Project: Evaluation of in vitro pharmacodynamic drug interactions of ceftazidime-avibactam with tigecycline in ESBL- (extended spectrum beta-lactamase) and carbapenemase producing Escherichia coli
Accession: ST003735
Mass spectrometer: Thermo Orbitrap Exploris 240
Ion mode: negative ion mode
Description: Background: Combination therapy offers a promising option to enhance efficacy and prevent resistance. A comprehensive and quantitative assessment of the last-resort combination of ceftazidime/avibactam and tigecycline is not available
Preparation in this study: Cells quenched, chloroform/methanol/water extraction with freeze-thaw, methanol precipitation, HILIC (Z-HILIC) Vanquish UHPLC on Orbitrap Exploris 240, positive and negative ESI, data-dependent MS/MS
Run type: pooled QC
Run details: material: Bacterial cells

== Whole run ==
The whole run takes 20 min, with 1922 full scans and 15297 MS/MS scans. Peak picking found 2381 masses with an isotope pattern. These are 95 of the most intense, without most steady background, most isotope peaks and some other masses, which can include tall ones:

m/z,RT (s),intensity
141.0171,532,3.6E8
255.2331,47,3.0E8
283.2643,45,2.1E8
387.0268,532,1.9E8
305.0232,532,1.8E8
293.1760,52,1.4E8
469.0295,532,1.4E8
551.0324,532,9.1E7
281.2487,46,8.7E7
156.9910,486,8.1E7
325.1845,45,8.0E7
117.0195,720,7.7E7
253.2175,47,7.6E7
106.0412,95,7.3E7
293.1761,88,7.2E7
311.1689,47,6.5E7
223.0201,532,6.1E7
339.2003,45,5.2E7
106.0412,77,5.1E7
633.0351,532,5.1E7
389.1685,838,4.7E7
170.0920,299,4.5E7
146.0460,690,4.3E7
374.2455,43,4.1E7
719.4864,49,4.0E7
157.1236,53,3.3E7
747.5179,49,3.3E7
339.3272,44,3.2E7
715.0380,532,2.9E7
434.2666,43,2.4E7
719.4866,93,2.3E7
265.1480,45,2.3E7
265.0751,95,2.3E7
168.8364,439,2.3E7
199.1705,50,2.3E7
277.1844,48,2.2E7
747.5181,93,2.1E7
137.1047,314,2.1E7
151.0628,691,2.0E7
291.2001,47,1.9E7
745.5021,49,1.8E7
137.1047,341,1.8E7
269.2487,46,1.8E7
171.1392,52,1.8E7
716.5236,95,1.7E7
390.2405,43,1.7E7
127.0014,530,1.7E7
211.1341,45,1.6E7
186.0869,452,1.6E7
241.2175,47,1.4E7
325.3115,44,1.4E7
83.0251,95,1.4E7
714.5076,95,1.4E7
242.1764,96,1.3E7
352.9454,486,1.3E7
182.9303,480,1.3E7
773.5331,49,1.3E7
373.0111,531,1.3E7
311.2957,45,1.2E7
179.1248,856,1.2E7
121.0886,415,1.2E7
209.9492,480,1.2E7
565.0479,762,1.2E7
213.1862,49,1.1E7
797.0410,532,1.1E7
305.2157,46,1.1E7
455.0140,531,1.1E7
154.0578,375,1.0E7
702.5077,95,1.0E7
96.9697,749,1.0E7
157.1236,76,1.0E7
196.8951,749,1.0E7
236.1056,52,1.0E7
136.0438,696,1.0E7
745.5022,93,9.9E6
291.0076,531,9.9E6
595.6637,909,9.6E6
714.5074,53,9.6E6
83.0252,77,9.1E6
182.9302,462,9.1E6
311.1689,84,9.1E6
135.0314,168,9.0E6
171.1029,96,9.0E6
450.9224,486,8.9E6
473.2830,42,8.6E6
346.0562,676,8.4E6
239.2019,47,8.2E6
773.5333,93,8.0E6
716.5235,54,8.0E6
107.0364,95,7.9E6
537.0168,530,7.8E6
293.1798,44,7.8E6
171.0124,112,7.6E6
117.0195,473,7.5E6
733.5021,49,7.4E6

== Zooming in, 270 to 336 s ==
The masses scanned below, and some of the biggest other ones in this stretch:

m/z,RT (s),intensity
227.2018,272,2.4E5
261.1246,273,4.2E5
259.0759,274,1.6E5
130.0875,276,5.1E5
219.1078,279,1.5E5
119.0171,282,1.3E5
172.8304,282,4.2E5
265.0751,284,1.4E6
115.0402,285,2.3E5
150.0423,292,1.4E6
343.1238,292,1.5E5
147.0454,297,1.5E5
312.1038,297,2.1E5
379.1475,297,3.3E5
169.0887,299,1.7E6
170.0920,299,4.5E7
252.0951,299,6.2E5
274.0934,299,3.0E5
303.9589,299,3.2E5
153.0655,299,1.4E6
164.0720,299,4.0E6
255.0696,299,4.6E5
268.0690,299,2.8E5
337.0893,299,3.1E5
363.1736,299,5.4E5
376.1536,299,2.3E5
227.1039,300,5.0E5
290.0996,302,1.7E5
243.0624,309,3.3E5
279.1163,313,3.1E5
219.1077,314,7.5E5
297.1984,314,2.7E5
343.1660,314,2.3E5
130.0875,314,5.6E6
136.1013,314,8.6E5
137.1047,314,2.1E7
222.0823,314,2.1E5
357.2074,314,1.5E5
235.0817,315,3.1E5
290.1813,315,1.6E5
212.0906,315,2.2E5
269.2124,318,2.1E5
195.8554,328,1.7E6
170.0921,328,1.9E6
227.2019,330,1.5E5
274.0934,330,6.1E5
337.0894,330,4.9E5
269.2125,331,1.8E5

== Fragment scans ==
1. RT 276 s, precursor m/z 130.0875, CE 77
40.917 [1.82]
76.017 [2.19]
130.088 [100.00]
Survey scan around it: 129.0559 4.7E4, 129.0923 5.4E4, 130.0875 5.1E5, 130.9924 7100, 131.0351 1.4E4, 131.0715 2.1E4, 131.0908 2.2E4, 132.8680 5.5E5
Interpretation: Ion formula C6H12NO2-; adduct and structure open. A better scan would help confirm this.

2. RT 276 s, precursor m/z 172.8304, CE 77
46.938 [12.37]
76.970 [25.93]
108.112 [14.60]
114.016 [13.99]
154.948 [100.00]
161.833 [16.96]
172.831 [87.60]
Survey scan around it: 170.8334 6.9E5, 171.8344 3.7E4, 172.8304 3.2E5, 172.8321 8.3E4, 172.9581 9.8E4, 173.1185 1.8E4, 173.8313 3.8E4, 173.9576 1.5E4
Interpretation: Likely inorganic or metal-containing ion. Estimated probability 0.80.

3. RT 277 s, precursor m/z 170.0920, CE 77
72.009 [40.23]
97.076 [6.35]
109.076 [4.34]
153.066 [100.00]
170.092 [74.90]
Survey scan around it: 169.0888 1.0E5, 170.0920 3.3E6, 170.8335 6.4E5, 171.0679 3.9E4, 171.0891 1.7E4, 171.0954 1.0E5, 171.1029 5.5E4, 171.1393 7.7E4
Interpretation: Losses from the precursor: NH3 to 153.066. Formula: undetermined. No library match.

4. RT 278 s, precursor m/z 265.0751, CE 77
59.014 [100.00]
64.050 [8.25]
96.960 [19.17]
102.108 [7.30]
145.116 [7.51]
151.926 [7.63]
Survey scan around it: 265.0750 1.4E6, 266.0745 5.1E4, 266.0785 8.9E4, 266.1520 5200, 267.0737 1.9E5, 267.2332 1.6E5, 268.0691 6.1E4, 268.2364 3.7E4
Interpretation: Ion formula C10H17O6S-; adduct and structure open. A better scan would help confirm this. Estimated probability 0.91.
Peak formulas, by exact mass: 59.014 C2H3O2- | 96.960 HO4S- loss of C10H16O2

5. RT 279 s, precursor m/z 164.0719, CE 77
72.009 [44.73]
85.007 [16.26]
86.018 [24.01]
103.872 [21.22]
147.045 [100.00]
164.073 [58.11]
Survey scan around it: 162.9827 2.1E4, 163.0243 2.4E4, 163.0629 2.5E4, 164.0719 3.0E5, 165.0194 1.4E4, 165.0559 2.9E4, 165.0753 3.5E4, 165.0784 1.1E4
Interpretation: [M-H]- of C9H11NO2; a weak lead is Phenylalanine, NC(Cc1ccccc1)C(=O)O or something close to it. Estimated probability 0.52.
Ranked candidates for C9H11NO2 [M-H]-: Phenylalanine, NC(Cc1ccccc1)C(=O)O 0.48 | none of these 0.52
Peak formulas, by exact mass: 72.009 C2H2NO2- loss of C7H8 | 147.045 C9H7O2- loss of NH3 | 164.073 C9H10NO2- (precursor)

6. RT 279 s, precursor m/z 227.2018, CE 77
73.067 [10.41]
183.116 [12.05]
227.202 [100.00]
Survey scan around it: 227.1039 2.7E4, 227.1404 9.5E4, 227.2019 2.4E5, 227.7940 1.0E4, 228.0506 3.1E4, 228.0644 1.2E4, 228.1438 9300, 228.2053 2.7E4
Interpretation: Ion formula C14H27O2-; adduct and structure open. A better scan would help confirm this.

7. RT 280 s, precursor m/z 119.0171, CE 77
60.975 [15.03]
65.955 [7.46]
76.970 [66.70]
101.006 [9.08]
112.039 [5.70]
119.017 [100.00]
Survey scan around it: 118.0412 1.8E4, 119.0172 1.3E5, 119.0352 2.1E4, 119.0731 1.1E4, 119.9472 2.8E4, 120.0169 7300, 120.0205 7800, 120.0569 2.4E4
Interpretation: Best ion formula, uncertain: C4H7O2S-. Estimated probability 0.51. Class: Sulfonyls.
Peak formulas, by exact mass: 60.975 CHOS- loss of C3H6O | 76.970 CHO2S- loss of C3H6 | 101.006 C4H5OS- loss of H2O | 119.017 C4H7O2S- (precursor)

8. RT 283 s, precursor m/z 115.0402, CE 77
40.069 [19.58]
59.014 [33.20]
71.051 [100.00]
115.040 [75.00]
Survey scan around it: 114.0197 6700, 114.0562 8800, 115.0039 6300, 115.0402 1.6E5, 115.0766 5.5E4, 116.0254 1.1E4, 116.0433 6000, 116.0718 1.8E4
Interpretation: Likely formula C5H8O3 ([M-H]-, ion C5H7O3-). Estimated probability 0.90.
Ranked candidates for C5H8O3 [M-H]-: 5-oxopentanoate, O=CCCCC(=O)O 0.34 | 3-Oxopentanoic acid, CCC(=O)CC(=O)O 0.09 | none of these 0.57
Peak formulas, by exact mass: 59.014 C2H3O2- loss of C3H4O | 71.051 C4H7O- loss of CO2 | 115.040 C5H7O3- (precursor)

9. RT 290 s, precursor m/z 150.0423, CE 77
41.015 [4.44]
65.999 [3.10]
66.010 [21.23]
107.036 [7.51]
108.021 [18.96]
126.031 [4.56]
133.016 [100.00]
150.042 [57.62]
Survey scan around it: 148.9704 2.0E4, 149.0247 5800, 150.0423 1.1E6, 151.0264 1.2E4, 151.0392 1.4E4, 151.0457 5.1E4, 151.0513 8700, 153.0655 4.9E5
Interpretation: [M-H]-, C5H5N5O, c1(=O)nc(N)[nH]c2nc[nH]c12, guanine [level 2]. (Organoheterocyclic compounds > Imidazopyrimidines).
Peak formulas, by exact mass: 107.036 C4H3N4- loss of HNCO | 108.021 C4H2N3O- loss of CH2N2 | 150.042 C5H4N5O- (precursor)

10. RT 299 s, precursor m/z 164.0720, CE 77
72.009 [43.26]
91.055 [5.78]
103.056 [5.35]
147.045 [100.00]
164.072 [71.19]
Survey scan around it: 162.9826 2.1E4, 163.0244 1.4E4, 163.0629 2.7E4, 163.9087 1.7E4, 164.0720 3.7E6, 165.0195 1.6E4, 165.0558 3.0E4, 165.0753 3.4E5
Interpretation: Ion formula C9H10NO2-; adduct and structure open. Estimated probability 1.00. Class: Carboxylic acids and derivatives.
Peak formulas, by exact mass: 72.009 C2H2NO2- loss of C7H8 | 91.055 C7H7- loss of C2H3NO2 | 103.056 C8H7- loss of CH3NO2 | 147.045 C9H7O2- loss of NH3 | 164.072 C9H10NO2- (precursor)

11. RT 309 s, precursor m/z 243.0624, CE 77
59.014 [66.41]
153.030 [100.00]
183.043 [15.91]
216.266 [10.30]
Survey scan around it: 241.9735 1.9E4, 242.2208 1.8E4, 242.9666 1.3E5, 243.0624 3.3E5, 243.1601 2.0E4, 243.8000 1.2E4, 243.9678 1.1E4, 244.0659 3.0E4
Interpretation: Ion formula C9H11N2O6-; adduct and structure open. Estimated probability 1.00.
Peak formulas, by exact mass: 59.014 C2H3O2- loss of C7H8N2O4 | 153.030 C6H5N2O3- loss of C3H6O3

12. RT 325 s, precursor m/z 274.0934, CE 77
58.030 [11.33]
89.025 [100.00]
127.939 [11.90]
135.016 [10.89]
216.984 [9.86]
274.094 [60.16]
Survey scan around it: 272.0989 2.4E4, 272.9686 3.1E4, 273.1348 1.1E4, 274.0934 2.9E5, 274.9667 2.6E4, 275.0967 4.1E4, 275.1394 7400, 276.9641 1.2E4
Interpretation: Likely formula C11H17NO7 ([M-H]-, ion C11H16NO7-). Estimated probability 0.90.
Ranked candidates for C11H17NO7 [M-H]-: CC(O)=NC1C2OCC(O2)C(O)C1OC(C)C(=O)O 0.48 | CC(=O)NC1C2COC(O2)C(O)C1OC(C)C(=O)O 0.13 | none of these 0.39
Peak formulas, by exact mass: 58.030 C2H4NO- | 89.025 C3H5O3- loss of C8H11NO4 | 274.094 C11H16NO7- (precursor)

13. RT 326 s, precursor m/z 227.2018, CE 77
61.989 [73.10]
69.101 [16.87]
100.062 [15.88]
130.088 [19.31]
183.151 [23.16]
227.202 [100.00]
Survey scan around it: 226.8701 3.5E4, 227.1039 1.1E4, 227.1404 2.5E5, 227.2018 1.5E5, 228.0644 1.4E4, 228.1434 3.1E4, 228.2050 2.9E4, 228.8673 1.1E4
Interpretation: Ion formula C14H27O2-; adduct and structure open. The spectrum may be mixed.

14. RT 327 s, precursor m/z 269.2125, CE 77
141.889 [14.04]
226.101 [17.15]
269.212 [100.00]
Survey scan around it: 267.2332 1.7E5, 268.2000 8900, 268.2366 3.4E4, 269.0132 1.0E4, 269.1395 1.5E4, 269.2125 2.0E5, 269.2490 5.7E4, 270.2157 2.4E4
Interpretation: Best ion formula, uncertain: C16H29O3-. A better scan would help confirm this.

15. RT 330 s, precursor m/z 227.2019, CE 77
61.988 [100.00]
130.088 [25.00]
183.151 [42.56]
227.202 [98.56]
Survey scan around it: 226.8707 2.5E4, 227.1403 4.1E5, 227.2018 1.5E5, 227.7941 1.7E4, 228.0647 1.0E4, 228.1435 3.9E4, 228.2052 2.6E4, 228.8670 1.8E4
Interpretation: Ion formula C14H27O2-; adduct and structure open. The spectrum may be mixed.

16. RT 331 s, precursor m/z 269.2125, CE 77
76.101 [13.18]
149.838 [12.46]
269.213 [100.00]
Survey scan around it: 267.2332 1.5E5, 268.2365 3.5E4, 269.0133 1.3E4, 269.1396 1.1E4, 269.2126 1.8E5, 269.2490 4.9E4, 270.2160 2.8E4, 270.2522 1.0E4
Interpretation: Best ion formula, uncertain: C16H29O3-. A better scan would help confirm this.

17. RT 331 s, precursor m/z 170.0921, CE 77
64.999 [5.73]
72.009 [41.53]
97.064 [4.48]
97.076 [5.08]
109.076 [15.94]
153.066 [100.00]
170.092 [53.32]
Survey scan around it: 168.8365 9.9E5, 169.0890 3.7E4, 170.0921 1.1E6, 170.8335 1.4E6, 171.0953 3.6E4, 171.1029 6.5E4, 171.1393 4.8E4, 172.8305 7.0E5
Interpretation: Losses from the precursor: NH3 to 153.066. Formula: undetermined. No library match.

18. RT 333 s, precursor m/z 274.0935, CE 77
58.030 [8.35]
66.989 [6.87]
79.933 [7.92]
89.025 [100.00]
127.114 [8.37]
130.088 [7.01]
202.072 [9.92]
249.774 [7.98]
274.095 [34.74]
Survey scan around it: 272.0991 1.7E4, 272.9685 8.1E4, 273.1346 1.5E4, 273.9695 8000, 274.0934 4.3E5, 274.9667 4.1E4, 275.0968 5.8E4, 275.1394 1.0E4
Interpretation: Likely formula C11H17NO7 ([M-H]-, ion C11H16NO7-). Estimated probability 0.90.
Ranked candidates for C11H17NO7 [M-H]-: CC(O)=NC1C2OCC(O2)C(O)C1OC(C)C(=O)O 0.40 | CC(=O)NC1C2COC(O2)C(O)C1OC(C)C(=O)O 0.10 | none of these 0.50
Peak formulas, by exact mass: 58.030 C2H4NO- | 89.025 C3H5O3- loss of C8H11NO4 | 130.088 C6H12NO2- loss of C5H4O5 | 202.072 C8H12NO5- loss of C3H4O2 | 274.095 C11H16NO7- (precursor)

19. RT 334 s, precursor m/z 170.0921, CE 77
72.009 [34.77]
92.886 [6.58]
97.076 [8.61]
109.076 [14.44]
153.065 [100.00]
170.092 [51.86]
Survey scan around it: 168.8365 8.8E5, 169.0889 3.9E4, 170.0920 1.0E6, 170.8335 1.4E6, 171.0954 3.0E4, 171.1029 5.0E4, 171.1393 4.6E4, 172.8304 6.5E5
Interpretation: Losses from the precursor: NH3 to 153.065. Formula: undetermined. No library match.

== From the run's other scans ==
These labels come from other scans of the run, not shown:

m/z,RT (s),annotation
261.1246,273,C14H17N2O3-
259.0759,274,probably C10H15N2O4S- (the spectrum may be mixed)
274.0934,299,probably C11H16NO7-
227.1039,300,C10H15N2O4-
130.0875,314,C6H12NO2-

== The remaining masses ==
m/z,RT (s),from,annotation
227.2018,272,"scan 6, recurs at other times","probably C14H27O2- (perhaps background, or a peak's tail)"
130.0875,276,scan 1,probably C6H12NO2-
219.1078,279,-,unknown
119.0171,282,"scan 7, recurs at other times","tentatively C4H7O2S- (perhaps background, or a peak's tail)"
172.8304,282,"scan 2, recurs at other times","probably an inorganic or metal-containing ion (perhaps background, or a peak's tail)"
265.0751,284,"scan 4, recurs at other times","probably C10H17O6S- (perhaps background, or a peak's tail)"
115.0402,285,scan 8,probably C5H8O3 [M-H]-
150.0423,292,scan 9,"putatively guanine, C5H5N5O [M-H]-"
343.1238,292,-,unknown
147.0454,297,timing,probably an in-source fragment of the molecule that gives 164.0720 (tentatively Phenylalanine or an isomer)
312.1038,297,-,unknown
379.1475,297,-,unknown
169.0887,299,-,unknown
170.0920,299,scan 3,unknown
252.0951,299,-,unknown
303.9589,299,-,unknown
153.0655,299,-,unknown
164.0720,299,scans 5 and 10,"tentatively Phenylalanine or an isomer, C9H11NO2 [M-H]-"
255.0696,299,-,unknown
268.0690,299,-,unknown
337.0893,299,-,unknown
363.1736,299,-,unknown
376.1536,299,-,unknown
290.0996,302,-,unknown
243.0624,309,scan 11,C9H11N2O6-
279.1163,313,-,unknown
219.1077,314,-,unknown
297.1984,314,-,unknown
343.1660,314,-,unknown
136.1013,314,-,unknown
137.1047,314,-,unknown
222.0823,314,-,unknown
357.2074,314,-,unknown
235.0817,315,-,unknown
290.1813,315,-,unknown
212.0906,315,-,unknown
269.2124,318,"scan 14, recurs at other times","tentatively C16H29O3- (perhaps background, or a peak's tail)"
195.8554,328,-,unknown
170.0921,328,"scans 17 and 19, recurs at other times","unknown (perhaps background, or a peak's tail)"
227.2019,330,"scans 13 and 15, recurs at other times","probably C14H27O2- (the spectrum may be mixed) (perhaps background, or a peak's tail)"
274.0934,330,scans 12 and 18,probably C11H17NO7 [M-H]-
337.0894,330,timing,probably [M+NO3]- of the molecule that gives 274.0934 (C11H17NO7)
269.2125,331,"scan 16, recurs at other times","tentatively C16H29O3- (perhaps background, or a peak's tail)"

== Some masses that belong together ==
- At 299 s, 2 masses probably come from one molecule, tentatively Phenylalanine or an isomer (C9H11NO2): 164.0720 [M-H]- and 147.0454 fragment.
- At 330 s, 2 masses probably come from one molecule, C11H17NO7: 274.0934 [M-H]- and 337.0894 [M+NO3]-.